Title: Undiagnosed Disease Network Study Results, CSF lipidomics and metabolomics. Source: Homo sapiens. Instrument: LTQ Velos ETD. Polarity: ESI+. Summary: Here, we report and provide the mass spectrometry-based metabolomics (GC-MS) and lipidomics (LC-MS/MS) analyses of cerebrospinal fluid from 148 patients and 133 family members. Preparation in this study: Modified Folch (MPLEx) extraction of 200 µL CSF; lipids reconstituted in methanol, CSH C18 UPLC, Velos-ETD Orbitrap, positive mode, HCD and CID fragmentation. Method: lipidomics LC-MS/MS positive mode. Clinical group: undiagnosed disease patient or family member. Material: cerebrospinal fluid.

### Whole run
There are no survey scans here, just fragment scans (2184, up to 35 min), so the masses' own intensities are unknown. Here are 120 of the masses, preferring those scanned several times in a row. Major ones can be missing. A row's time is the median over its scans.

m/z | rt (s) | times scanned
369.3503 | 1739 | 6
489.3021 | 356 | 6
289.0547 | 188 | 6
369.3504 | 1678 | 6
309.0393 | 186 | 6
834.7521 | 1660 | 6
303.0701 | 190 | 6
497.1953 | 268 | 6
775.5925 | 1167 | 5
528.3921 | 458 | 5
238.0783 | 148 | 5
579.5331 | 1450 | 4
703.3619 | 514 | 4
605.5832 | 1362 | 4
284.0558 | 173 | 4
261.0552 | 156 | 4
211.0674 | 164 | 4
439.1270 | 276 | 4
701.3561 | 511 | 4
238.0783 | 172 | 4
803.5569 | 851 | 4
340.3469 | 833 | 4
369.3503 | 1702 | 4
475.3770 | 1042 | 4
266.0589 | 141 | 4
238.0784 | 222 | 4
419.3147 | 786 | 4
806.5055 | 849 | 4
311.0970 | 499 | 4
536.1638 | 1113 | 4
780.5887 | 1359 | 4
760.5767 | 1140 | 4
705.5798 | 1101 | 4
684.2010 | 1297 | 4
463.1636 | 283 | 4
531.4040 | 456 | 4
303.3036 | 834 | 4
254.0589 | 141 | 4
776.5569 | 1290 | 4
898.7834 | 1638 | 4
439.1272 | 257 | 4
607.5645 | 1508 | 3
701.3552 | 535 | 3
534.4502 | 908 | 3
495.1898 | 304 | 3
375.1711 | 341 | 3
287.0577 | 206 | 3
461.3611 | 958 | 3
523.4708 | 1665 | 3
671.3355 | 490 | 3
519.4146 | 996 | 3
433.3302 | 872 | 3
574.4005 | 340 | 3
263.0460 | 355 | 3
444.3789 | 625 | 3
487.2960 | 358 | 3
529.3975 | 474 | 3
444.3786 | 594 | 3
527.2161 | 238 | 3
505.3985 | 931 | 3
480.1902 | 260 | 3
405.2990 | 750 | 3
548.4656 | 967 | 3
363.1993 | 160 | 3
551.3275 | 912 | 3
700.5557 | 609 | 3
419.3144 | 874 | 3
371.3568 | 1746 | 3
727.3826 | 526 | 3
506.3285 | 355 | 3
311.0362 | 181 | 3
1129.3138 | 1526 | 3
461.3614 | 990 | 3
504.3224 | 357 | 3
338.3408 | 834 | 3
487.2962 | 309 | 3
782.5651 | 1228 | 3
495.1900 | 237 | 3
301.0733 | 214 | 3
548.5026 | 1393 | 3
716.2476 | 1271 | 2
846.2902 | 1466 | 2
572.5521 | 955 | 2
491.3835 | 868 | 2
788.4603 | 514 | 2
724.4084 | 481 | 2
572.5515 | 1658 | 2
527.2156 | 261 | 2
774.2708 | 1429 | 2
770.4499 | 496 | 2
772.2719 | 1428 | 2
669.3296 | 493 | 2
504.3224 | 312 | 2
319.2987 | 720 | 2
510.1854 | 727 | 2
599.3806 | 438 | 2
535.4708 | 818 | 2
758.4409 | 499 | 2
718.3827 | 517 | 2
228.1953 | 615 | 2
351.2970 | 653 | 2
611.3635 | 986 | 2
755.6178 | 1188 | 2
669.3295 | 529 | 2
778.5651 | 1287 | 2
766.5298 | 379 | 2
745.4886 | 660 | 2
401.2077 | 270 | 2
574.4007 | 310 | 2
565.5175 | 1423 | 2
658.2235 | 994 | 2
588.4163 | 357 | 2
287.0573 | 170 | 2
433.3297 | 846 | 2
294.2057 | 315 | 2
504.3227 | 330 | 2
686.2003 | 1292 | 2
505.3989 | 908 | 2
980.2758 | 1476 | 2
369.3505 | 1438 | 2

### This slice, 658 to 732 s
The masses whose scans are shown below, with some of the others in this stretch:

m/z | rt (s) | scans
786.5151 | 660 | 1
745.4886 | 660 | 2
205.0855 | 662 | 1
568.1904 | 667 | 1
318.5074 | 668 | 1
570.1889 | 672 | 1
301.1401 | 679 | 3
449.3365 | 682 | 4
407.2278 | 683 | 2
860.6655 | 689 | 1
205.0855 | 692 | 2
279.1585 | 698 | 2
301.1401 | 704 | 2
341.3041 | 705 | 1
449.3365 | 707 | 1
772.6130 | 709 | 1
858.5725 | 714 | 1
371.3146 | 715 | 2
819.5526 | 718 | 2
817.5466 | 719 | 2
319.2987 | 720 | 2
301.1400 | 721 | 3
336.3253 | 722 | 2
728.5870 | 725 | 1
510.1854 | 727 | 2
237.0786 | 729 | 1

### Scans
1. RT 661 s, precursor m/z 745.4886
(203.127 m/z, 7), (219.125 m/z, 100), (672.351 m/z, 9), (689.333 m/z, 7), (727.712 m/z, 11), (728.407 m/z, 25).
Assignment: Likely formula C44H61N3O6 ([M+NH4]+, ion C44H65N4O6+). This ion alone may not settle the call.
Peak assignments: 219.125: C13H17NO2+•

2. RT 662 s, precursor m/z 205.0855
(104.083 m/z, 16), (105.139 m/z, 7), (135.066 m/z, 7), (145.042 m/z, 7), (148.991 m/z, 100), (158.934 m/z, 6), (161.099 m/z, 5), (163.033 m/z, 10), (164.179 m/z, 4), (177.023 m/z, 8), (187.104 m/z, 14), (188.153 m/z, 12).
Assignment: The ion is C12H13O3+. Possibly formed in the source. Some main peaks are unassigned, so the spectrum may be mixed.

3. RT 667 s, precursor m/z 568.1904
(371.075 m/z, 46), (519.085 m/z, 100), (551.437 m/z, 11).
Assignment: Reads as siloxane background ion. This scan alone may not settle the call.

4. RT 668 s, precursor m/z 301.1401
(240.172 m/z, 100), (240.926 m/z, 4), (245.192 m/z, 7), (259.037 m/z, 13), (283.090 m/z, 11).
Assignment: The ion is C16H22NaO4+. This ion alone may not settle the call.

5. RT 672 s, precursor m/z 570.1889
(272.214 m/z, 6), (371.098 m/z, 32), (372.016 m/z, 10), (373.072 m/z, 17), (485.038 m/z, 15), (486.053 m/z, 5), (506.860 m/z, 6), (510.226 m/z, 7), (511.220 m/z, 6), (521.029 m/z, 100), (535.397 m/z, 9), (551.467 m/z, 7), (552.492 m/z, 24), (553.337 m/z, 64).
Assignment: Best ion formula, uncertain: C28H32N3O8S+. This scan alone may not settle the call. Some main peaks are unassigned, so the spectrum may be mixed.

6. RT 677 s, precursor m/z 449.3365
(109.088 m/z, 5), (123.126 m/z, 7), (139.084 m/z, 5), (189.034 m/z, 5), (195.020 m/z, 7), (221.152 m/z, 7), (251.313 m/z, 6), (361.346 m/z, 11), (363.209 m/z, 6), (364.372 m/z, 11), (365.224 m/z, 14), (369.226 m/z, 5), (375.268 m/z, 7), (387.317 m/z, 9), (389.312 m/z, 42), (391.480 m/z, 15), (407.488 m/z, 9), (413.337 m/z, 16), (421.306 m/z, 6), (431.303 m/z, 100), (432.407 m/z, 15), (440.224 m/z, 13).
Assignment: Best ion formula, uncertain: C26H45N2O4+.

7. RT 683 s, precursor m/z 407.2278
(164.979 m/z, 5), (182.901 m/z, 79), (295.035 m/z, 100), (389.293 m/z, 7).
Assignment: The ion is C20H39O4S2+. This scan alone may not settle the call. Some main peaks are unassigned, so the spectrum may be mixed.

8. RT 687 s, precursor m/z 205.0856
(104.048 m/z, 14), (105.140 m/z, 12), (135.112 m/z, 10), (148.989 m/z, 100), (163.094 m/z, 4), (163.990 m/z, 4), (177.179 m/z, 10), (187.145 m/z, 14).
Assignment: Best ion formula, uncertain: C12H13O3+. This scan alone may not settle the call. Some main peaks are unassigned, so the spectrum may be mixed.

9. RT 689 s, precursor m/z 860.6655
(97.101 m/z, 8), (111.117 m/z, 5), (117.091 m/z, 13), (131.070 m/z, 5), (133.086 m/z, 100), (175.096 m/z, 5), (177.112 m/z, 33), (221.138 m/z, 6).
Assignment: [M+NH4]+ of C44H90O14; a weak lead is CCCCCCCCCCCCCCCCCCOCCOCCOCCOCCOCCOCCOCCOCCOCCOCCOCCOCCOCCO or something close to it. Likely class: Organooxygen compounds.
Peak assignments: 221.138: C10H21O5+; 177.112: C8H17O4+; 175.096: C8H15O4+; 133.086: C6H13O3+; 131.070: C6H11O3+; 117.091: C6H13O2+; 111.117: C8H15+; 97.101: C7H13+

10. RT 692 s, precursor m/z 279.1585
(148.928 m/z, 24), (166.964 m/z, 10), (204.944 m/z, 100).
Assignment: Best ion formula, uncertain: C16H23O4+. Some main peaks are unassigned, so the spectrum may be mixed.

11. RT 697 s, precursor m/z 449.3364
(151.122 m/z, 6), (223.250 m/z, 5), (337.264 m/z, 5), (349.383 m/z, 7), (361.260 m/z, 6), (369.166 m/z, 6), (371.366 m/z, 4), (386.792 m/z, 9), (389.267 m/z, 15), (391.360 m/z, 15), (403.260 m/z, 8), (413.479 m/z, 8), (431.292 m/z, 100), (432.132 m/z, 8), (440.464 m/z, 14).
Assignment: Best ion formula, uncertain: C26H45N2O4+. This scan alone may not settle the call. Some main peaks are unassigned, so the spectrum may be mixed.

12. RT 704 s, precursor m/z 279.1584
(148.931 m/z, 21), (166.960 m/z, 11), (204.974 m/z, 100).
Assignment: Best ion formula, uncertain: C16H23O4+. Some main peaks are unassigned, so the spectrum may be mixed.

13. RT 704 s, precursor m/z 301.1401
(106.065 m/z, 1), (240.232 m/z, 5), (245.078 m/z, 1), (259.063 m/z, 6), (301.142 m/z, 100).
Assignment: Best ion formula, uncertain: C16H22NaO4+.

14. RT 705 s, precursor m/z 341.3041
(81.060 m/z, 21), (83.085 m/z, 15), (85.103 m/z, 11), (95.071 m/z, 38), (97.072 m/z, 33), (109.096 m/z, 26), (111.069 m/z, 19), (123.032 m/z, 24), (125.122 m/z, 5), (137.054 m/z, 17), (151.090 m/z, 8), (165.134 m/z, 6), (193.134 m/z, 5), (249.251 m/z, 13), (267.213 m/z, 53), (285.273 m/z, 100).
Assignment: Best ion formula, uncertain: C21H41O3+. Some main peaks are unassigned, so the spectrum may be mixed.

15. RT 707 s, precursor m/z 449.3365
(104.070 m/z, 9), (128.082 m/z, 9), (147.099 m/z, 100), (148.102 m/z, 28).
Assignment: Best ion formula, uncertain: C26H45N2O4+. This scan alone may not settle the call. Some main peaks are unassigned, so the spectrum may be mixed.

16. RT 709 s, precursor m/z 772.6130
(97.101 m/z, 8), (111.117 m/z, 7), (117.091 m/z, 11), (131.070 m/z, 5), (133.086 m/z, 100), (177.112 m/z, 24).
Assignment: [M+NH4]+ of C40H82O12; a weak lead is CCCCCCCCCCCCCCCCCCOCCOCCOCCOCCOCCOCCOCCOCCOCCOCCOCCO or something close to it. Likely class: Organooxygen compounds.
Peak assignments: 177.112: C8H17O4+; 133.086: C6H13O3+; 131.070: C6H11O3+; 117.091: C6H13O2+; 111.117: C8H15+; 97.101: C7H13+

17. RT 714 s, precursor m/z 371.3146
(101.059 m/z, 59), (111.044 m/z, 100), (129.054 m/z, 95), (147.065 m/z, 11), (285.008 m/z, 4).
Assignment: Likely Di(2-ethylhexyl) adipate, CCCCC(CC)COC(=O)CCCCC(=O)OCC(CC)CCCC (C22H42O4, [M+H]+). Likely class: Fatty Acyls.
Possible structures for C22H42O4 [M+H]+ (probability): Di(2-ethylhexyl) adipate, CCCCC(CC)COC(=O)CCCCC(=O)OCC(CC)CCCC, p=0.76; Dioctyl adipate, CCCCCCCCOC(=O)CCCCC(=O)OCCCCCCCC, p=0.07; other, p=0.17
Peak assignments: 147.065: C6H11O4+; 129.054: C6H9O3+; 111.044: C6H7O2+; 101.059: C5H9O2+

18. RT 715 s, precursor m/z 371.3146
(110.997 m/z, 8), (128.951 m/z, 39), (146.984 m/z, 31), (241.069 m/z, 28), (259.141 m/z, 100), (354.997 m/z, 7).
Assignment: The ion is C22H43O4+. This scan alone may not settle the call. Some main peaks are unassigned, so the spectrum may be mixed.

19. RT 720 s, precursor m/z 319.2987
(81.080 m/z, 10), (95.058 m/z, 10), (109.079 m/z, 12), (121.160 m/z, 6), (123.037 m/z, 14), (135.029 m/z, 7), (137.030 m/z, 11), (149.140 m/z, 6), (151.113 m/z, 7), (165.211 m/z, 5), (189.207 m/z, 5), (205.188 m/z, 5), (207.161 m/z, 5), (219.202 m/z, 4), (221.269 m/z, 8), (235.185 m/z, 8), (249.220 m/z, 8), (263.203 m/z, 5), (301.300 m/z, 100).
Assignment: The ion is C22H39O+. This scan alone may not settle the call. Some main peaks are unassigned, so the spectrum may be mixed.

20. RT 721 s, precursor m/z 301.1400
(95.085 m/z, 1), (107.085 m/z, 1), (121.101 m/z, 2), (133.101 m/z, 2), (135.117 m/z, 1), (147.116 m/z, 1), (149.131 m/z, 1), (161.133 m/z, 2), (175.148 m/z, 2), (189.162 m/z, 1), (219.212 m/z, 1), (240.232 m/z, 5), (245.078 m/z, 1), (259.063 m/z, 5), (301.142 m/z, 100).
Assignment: Likely formula C16H22O4 ([M+Na]+, ion C16H22NaO4+). This scan alone may not settle the call.
Possible structures for C16H22O4 [M+Na]+ (probability): Diisobutyl phthalate, CC(C)COC(=O)c1ccccc1C(=O)OCC(C)C, p=0.18; Dibutyl terephthalate, CCCCOC(=O)c1ccc(C(=O)OCCCC)cc1, p=0.07; other, p=0.75
Peak assignments: 301.142: precursor; 245.078: C12H14NaO4+ loss of C4H8; 175.148: C13H19+; 161.133: C12H17+; 149.131: C11H17+; 147.116: C11H15+; 135.117: C10H15+; 133.101: C10H13+; 121.101: C9H13+; 107.085: C8H11+; 95.085: C7H11+

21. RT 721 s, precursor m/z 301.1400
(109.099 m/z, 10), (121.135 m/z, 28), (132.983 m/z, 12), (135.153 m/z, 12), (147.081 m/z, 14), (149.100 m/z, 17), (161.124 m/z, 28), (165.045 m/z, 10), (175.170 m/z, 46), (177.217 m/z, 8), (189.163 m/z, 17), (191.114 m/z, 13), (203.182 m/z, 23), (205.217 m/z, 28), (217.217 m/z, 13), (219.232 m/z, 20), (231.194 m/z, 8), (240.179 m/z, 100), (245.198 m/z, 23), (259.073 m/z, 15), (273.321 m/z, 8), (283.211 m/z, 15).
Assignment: Best ion formula, uncertain: C16H22NaO4+. This scan alone may not settle the call.

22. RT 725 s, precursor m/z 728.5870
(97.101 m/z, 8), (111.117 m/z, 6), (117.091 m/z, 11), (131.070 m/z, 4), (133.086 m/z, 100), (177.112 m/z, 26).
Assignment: [M+NH4]+ of C38H78O11; a weak lead is CCCCCCCCCCCCCCCCCCOCCOCCOCCOCCOCCOCCOCCOCCOCCOCCO or something close to it. Likely class: Organooxygen compounds.
Peak assignments: 131.070: C6H11O3+; 117.091: C6H13O2+; 111.117: C8H15+; 97.101: C7H13+

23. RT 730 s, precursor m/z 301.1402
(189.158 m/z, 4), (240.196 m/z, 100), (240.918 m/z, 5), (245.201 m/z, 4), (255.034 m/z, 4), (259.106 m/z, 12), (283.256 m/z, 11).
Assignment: Best ion formula, uncertain: C16H22NaO4+. This scan alone may not settle the call.

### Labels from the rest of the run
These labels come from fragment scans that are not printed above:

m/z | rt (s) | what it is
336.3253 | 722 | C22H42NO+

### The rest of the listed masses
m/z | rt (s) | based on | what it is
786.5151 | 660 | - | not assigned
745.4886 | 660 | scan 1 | probably C44H61N3O6 [M+NH4]+
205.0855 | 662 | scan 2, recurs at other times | probably C12H13O3+ (the spectrum may be mixed) (perhaps background, or a peak's tail)
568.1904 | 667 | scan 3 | probably a siloxane background ion
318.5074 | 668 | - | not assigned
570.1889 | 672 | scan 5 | tentatively C28H32N3O8S+ (the spectrum may be mixed)
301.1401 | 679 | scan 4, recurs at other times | probably C16H22NaO4+ (perhaps background, or a peak's tail)
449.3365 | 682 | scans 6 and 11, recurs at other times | tentatively C26H45N2O4+ (perhaps background, or a peak's tail)
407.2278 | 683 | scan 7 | probably C20H39O4S2+ (the spectrum may be mixed)
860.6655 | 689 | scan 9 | tentatively CCCCCCCCCCCCCCCCCCOCCOCCOCCOCCOCCOCCOCCOCCOCCOCCOCCOCCOCCO or an isomer, C44H90O14 [M+NH4]+, usually a lab contaminant
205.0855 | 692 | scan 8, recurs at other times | tentatively C12H13O3+ (the spectrum may be mixed) (perhaps background, or a peak's tail)
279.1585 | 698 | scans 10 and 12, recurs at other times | tentatively C16H23O4+ (the spectrum may be mixed) (perhaps background, or a peak's tail)
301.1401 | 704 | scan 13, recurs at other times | tentatively C16H22NaO4+ (perhaps background, or a peak's tail)
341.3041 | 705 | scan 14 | tentatively C21H41O3+ (the spectrum may be mixed)
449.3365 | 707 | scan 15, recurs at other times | tentatively C26H45N2O4+ (the spectrum may be mixed) (perhaps background, or a peak's tail)
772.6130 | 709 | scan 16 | tentatively CCCCCCCCCCCCCCCCCCOCCOCCOCCOCCOCCOCCOCCOCCOCCOCCOCCO or an isomer, C40H82O12 [M+NH4]+, usually a lab contaminant
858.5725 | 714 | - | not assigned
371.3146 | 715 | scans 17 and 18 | likely Di(2-ethylhexyl) adipate, C22H42O4 [M+H]+, usually a lab contaminant
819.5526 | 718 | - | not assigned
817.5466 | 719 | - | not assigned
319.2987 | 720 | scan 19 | probably C22H39O+ (the spectrum may be mixed)
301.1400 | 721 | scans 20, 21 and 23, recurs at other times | probably C16H22O4 [M+Na]+ (perhaps background, or a peak's tail)
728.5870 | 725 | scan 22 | tentatively CCCCCCCCCCCCCCCCCCOCCOCCOCCOCCOCCOCCOCCOCCOCCOCCO or an isomer, C38H78O11 [M+NH4]+, usually a lab contaminant
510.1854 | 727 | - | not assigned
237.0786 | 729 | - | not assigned